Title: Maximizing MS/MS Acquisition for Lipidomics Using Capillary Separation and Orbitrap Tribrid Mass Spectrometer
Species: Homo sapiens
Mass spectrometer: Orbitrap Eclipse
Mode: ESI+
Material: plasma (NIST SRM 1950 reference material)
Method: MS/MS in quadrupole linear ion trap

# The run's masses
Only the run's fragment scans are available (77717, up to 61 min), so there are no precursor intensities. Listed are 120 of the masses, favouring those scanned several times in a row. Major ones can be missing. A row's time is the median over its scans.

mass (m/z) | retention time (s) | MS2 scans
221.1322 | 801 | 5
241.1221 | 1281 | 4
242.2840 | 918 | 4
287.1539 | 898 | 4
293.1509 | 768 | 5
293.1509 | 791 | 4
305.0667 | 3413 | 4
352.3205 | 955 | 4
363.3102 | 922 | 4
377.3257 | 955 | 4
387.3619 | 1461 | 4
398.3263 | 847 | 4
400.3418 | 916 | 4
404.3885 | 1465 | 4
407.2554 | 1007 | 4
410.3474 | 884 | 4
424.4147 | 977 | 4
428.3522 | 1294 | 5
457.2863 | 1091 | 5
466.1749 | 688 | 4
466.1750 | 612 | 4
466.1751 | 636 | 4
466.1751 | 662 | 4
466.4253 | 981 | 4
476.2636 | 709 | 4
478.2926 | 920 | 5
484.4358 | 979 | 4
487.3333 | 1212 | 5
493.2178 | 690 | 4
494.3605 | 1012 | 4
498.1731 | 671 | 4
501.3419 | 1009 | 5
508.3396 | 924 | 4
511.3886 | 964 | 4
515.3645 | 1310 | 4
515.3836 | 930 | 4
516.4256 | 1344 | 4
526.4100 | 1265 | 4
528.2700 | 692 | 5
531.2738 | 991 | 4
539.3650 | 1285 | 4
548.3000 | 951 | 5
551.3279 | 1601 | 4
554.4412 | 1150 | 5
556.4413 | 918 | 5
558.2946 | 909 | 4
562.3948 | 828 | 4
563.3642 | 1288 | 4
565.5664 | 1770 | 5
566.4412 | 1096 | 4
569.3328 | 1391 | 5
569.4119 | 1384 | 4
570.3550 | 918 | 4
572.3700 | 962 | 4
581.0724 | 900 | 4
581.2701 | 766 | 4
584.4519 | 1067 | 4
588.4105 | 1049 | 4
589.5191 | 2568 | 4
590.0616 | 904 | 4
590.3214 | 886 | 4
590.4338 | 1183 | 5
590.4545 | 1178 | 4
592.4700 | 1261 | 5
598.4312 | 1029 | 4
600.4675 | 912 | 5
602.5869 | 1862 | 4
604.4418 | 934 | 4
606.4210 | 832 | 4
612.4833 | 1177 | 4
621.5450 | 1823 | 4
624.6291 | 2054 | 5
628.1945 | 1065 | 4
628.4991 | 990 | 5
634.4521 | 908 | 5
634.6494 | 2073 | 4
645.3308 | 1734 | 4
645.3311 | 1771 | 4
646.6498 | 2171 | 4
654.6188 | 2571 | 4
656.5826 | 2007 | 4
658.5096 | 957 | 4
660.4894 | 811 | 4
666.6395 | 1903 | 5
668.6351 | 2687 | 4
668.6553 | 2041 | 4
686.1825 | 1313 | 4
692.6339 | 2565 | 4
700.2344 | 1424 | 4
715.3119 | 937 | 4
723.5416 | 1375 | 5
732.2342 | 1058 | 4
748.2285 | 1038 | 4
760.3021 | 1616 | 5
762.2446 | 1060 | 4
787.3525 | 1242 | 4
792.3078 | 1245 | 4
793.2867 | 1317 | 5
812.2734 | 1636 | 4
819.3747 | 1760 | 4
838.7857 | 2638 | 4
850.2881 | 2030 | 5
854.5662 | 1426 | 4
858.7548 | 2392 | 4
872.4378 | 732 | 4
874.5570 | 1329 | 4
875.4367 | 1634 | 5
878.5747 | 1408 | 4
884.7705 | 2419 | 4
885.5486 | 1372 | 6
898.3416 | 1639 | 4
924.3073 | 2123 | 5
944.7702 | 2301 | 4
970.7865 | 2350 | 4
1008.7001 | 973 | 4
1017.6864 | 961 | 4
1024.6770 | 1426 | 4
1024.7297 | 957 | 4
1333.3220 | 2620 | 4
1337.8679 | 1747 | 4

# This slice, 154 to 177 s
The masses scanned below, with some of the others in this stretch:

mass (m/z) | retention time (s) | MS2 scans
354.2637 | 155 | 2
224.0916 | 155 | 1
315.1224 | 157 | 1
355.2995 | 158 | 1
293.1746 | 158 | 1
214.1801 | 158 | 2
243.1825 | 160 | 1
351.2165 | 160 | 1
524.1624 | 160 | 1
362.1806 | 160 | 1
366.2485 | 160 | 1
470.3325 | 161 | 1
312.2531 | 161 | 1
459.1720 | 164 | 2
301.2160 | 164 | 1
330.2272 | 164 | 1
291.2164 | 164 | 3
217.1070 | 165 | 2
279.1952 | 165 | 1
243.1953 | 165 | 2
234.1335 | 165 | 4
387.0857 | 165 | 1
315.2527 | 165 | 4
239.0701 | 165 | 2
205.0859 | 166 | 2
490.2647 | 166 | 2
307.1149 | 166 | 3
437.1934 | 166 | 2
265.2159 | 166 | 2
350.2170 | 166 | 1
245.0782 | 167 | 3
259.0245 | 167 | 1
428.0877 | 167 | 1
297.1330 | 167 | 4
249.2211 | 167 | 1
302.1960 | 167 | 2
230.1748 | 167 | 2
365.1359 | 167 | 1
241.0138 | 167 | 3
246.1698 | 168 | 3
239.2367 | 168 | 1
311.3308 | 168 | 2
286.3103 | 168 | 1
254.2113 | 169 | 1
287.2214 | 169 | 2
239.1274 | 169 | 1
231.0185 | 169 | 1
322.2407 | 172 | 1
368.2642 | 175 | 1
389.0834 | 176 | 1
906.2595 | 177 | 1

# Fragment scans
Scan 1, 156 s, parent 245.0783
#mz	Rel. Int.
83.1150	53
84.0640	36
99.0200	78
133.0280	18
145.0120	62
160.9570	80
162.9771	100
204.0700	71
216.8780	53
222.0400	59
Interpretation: Tentative composition C12H14NaO4+. This scan alone may not settle the call. Some main peaks are unassigned, so the spectrum may be mixed.

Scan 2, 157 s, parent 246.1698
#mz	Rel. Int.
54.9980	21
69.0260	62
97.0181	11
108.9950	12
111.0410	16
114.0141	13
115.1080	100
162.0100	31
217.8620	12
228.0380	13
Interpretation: Tentative composition C12H24NO4+. Some main peaks are unassigned, so the spectrum may be mixed.

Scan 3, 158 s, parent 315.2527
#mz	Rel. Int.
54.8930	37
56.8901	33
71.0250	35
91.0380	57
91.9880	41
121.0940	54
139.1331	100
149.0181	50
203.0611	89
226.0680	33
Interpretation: Tentative composition C18H35O4+. Some main peaks are unassigned, so the spectrum may be mixed.

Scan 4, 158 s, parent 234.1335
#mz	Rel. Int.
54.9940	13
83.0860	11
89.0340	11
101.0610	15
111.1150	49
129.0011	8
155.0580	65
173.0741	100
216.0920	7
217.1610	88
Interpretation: Tentative composition C10H20NO5+. This scan alone may not settle the call. Some main peaks are unassigned, so the spectrum may be mixed.

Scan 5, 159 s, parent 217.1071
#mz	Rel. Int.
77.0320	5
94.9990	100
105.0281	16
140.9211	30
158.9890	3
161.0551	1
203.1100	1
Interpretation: Tentative composition C10H17O5+. This ion alone may not settle the call. Some main peaks are unassigned, so the spectrum may be mixed.

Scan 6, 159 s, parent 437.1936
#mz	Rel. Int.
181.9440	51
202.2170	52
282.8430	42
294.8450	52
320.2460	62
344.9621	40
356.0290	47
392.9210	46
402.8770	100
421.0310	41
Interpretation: Tentative composition C24H30NaO6+. This ion alone may not settle the call. Some main peaks are unassigned, so the spectrum may be mixed.

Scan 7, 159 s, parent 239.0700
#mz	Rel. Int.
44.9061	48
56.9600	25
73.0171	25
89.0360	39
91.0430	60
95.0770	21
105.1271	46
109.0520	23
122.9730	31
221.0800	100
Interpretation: Tentative composition C15H11O3+. This scan alone may not settle the call. Some main peaks are unassigned, so the spectrum may be mixed.

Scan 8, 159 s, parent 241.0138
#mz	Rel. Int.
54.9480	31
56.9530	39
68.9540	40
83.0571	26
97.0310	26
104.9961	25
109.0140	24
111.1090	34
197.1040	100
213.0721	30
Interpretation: Unknown.

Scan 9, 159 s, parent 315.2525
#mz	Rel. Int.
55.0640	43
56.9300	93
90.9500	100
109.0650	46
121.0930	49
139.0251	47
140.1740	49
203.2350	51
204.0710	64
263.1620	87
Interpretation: Unassigned.

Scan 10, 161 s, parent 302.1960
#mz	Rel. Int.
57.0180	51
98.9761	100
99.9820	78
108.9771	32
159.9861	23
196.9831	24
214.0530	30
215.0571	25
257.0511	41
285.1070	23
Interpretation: Tentative composition C15H28NO5+. Some main peaks are unassigned, so the spectrum may be mixed.

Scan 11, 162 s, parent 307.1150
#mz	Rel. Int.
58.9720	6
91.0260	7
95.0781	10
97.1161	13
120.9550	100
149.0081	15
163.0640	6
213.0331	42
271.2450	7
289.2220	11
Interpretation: Tentative composition C14H20NaO6+. This ion alone may not settle the call. Some main peaks are unassigned, so the spectrum may be mixed.

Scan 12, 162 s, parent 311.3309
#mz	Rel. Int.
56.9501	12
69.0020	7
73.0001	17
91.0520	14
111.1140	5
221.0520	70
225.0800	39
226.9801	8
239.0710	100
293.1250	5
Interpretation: Likely siloxane background ion. This scan alone may not settle the call.

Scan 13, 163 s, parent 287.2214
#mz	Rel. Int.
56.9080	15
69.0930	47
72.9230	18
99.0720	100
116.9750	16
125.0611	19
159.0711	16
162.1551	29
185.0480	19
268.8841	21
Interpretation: Tentative composition C16H31O4+. This scan alone may not settle the call. Some main peaks are unassigned, so the spectrum may be mixed.

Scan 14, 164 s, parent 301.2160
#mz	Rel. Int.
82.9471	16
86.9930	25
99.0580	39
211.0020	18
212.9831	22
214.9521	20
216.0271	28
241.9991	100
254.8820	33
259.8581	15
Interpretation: Unknown.

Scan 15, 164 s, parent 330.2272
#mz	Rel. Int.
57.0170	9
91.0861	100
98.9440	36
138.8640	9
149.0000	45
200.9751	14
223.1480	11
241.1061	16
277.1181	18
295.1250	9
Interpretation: Tentative composition C17H32NO5+. This scan alone may not settle the call. Some main peaks are unassigned, so the spectrum may be mixed.

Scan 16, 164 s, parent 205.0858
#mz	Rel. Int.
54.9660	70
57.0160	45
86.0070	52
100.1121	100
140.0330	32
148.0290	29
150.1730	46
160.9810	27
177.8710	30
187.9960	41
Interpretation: Tentative composition C12H13O3+. Some main peaks are unassigned, so the spectrum may be mixed.

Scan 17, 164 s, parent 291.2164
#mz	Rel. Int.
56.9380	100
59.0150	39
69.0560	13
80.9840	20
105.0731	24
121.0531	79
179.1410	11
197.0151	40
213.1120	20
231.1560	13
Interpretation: No confident match or formula.

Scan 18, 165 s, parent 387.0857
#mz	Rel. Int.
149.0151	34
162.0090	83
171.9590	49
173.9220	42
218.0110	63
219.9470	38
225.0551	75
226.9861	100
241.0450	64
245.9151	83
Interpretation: Unknown.

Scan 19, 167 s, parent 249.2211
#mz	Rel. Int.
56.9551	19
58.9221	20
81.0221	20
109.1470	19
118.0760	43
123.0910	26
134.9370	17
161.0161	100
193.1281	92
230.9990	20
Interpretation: Not annotated.

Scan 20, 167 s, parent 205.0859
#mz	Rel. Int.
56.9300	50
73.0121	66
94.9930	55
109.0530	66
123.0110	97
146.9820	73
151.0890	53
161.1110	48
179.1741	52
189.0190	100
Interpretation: Tentative composition C12H13O3+. Some main peaks are unassigned, so the spectrum may be mixed.

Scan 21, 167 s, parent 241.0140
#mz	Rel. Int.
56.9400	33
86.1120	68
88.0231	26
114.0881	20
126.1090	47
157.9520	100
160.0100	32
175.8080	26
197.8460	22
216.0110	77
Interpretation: No annotation.

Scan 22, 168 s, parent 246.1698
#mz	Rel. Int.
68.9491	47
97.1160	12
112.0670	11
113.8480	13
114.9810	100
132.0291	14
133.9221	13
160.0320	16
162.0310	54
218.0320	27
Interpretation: Tentative composition C12H24NO4+. Some main peaks are unassigned, so the spectrum may be mixed.

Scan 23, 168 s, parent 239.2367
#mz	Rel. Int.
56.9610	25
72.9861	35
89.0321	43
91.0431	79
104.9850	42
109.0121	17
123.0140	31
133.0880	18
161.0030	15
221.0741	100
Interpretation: No confident match or formula.

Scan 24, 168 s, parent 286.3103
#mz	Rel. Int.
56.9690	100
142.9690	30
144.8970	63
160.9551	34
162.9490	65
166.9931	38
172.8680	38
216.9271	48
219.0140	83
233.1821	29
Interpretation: Tentative composition C18H40NO+. Some main peaks are unassigned, so the spectrum may be mixed.

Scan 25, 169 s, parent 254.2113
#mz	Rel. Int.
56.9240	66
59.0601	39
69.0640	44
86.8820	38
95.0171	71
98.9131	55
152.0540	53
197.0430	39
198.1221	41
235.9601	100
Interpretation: Tentative composition C15H28NO2+. Some main peaks are unassigned, so the spectrum may be mixed.

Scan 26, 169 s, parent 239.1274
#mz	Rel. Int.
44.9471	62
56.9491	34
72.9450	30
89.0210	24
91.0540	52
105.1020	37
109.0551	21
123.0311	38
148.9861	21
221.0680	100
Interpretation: No annotation.

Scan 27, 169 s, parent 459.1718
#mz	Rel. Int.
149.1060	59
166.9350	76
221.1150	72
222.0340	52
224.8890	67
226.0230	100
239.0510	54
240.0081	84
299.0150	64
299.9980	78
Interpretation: No confident match or formula.

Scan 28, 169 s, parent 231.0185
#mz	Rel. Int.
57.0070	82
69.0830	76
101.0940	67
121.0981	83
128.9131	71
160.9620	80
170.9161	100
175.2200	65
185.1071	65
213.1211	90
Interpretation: Unknown.

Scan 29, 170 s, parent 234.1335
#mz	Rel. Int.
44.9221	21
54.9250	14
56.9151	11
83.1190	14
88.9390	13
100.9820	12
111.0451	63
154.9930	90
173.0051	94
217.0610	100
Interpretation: Tentative composition C10H20NO5+. This scan alone may not settle the call. Some main peaks are unassigned, so the spectrum may be mixed.

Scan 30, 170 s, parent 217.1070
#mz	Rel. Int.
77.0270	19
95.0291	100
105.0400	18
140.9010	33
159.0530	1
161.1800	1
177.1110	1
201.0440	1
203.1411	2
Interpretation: Tentative composition C10H17O5+. This ion alone may not settle the call. Some main peaks are unassigned, so the spectrum may be mixed.

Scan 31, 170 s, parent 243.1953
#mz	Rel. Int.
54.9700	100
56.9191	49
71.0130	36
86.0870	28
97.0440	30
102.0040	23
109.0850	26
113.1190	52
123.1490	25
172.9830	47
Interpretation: Tentative composition C14H27O3+. This ion alone may not settle the call. Some main peaks are unassigned, so the spectrum may be mixed.

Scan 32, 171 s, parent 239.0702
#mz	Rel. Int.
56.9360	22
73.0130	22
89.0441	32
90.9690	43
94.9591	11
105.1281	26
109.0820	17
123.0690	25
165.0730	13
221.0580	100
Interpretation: Neutral losses: H2O to 221.0580.

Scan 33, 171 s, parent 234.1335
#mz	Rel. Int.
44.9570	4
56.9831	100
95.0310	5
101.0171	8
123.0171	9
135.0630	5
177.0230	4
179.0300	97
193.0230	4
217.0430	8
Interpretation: Tentative composition C10H20NO5+. Some main peaks are unassigned, so the spectrum may be mixed.

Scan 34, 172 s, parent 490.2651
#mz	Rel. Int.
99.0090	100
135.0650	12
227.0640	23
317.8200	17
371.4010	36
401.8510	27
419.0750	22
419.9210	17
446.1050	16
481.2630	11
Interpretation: Not annotated.

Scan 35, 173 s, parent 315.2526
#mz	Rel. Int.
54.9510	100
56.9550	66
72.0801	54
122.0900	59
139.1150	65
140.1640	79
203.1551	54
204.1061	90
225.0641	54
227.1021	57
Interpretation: Unassigned.

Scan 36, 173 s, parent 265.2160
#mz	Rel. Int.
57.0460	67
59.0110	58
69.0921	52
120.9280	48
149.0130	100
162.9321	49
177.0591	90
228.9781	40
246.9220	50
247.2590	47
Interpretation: Unknown.

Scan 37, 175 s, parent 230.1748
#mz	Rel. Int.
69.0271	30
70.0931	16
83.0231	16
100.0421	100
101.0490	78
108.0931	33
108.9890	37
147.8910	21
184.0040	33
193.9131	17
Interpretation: Tentative composition C12H24NO3+. Some main peaks are unassigned, so the spectrum may be mixed.

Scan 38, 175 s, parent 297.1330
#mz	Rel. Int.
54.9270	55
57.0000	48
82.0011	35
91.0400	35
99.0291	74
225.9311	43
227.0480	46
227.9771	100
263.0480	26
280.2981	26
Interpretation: Unknown.

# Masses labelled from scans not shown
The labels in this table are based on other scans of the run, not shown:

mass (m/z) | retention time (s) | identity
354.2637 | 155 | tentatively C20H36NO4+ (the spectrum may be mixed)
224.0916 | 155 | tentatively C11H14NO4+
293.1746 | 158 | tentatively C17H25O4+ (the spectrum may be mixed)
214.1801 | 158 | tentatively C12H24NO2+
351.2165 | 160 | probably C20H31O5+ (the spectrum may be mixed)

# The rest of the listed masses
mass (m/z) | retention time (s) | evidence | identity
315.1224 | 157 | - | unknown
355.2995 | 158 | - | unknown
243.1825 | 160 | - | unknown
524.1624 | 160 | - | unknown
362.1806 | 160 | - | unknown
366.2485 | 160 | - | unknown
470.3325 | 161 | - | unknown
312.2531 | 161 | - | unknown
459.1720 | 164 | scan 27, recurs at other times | unknown (perhaps background, or a peak's tail)
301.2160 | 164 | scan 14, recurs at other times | unknown (perhaps background, or a peak's tail)
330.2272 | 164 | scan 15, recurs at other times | tentatively C17H32NO5+ (the spectrum may be mixed) (perhaps background, or a peak's tail)
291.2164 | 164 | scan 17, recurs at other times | unknown (perhaps background, or a peak's tail)
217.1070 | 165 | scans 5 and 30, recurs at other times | tentatively C10H17O5+ (the spectrum may be mixed) (perhaps background, or a peak's tail)
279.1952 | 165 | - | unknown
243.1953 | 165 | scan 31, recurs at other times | tentatively C14H27O3+ (the spectrum may be mixed) (perhaps background, or a peak's tail)
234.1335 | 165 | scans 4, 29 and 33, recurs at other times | tentatively C10H20NO5+ (the spectrum may be mixed) (perhaps background, or a peak's tail)
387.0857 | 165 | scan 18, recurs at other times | unknown (perhaps background, or a peak's tail)
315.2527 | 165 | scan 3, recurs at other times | tentatively C18H35O4+ (the spectrum may be mixed) (perhaps background, or a peak's tail)
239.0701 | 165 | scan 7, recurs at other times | tentatively C15H11O3+ (the spectrum may be mixed) (perhaps background, or a peak's tail)
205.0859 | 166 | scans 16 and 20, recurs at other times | tentatively C12H13O3+ (the spectrum may be mixed) (perhaps background, or a peak's tail)
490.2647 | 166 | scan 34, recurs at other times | unknown (perhaps background, or a peak's tail)
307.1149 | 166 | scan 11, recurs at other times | tentatively C14H20NaO6+ (the spectrum may be mixed) (perhaps background, or a peak's tail)
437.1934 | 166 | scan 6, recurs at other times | tentatively C24H30NaO6+ (the spectrum may be mixed) (perhaps background, or a peak's tail)
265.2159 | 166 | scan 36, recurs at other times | unknown (perhaps background, or a peak's tail)
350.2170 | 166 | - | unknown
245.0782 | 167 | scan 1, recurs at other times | tentatively C12H14NaO4+ (the spectrum may be mixed) (perhaps background, or a peak's tail)
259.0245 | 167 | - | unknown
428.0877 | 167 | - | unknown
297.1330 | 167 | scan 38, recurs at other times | unknown (perhaps background, or a peak's tail)
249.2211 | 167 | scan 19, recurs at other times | unknown (perhaps background, or a peak's tail)
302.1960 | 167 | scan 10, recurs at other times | tentatively C15H28NO5+ (the spectrum may be mixed) (perhaps background, or a peak's tail)
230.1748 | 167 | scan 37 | tentatively C12H24NO3+ (the spectrum may be mixed)
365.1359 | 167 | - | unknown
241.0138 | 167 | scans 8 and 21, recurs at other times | unknown (perhaps background, or a peak's tail)
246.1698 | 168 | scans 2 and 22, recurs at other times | tentatively C12H24NO4+ (the spectrum may be mixed) (perhaps background, or a peak's tail)
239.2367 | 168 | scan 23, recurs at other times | unknown (perhaps background, or a peak's tail)
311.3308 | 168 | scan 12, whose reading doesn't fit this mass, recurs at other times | unknown (perhaps background, or a peak's tail)
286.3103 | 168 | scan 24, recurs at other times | tentatively C18H40NO+ (the spectrum may be mixed) (perhaps background, or a peak's tail)
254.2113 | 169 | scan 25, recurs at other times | tentatively C15H28NO2+ (the spectrum may be mixed) (perhaps background, or a peak's tail)
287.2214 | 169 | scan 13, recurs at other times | tentatively C16H31O4+ (the spectrum may be mixed) (perhaps background, or a peak's tail)
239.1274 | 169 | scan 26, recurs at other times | unknown (perhaps background, or a peak's tail)
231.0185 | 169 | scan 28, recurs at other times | unknown (perhaps background, or a peak's tail)
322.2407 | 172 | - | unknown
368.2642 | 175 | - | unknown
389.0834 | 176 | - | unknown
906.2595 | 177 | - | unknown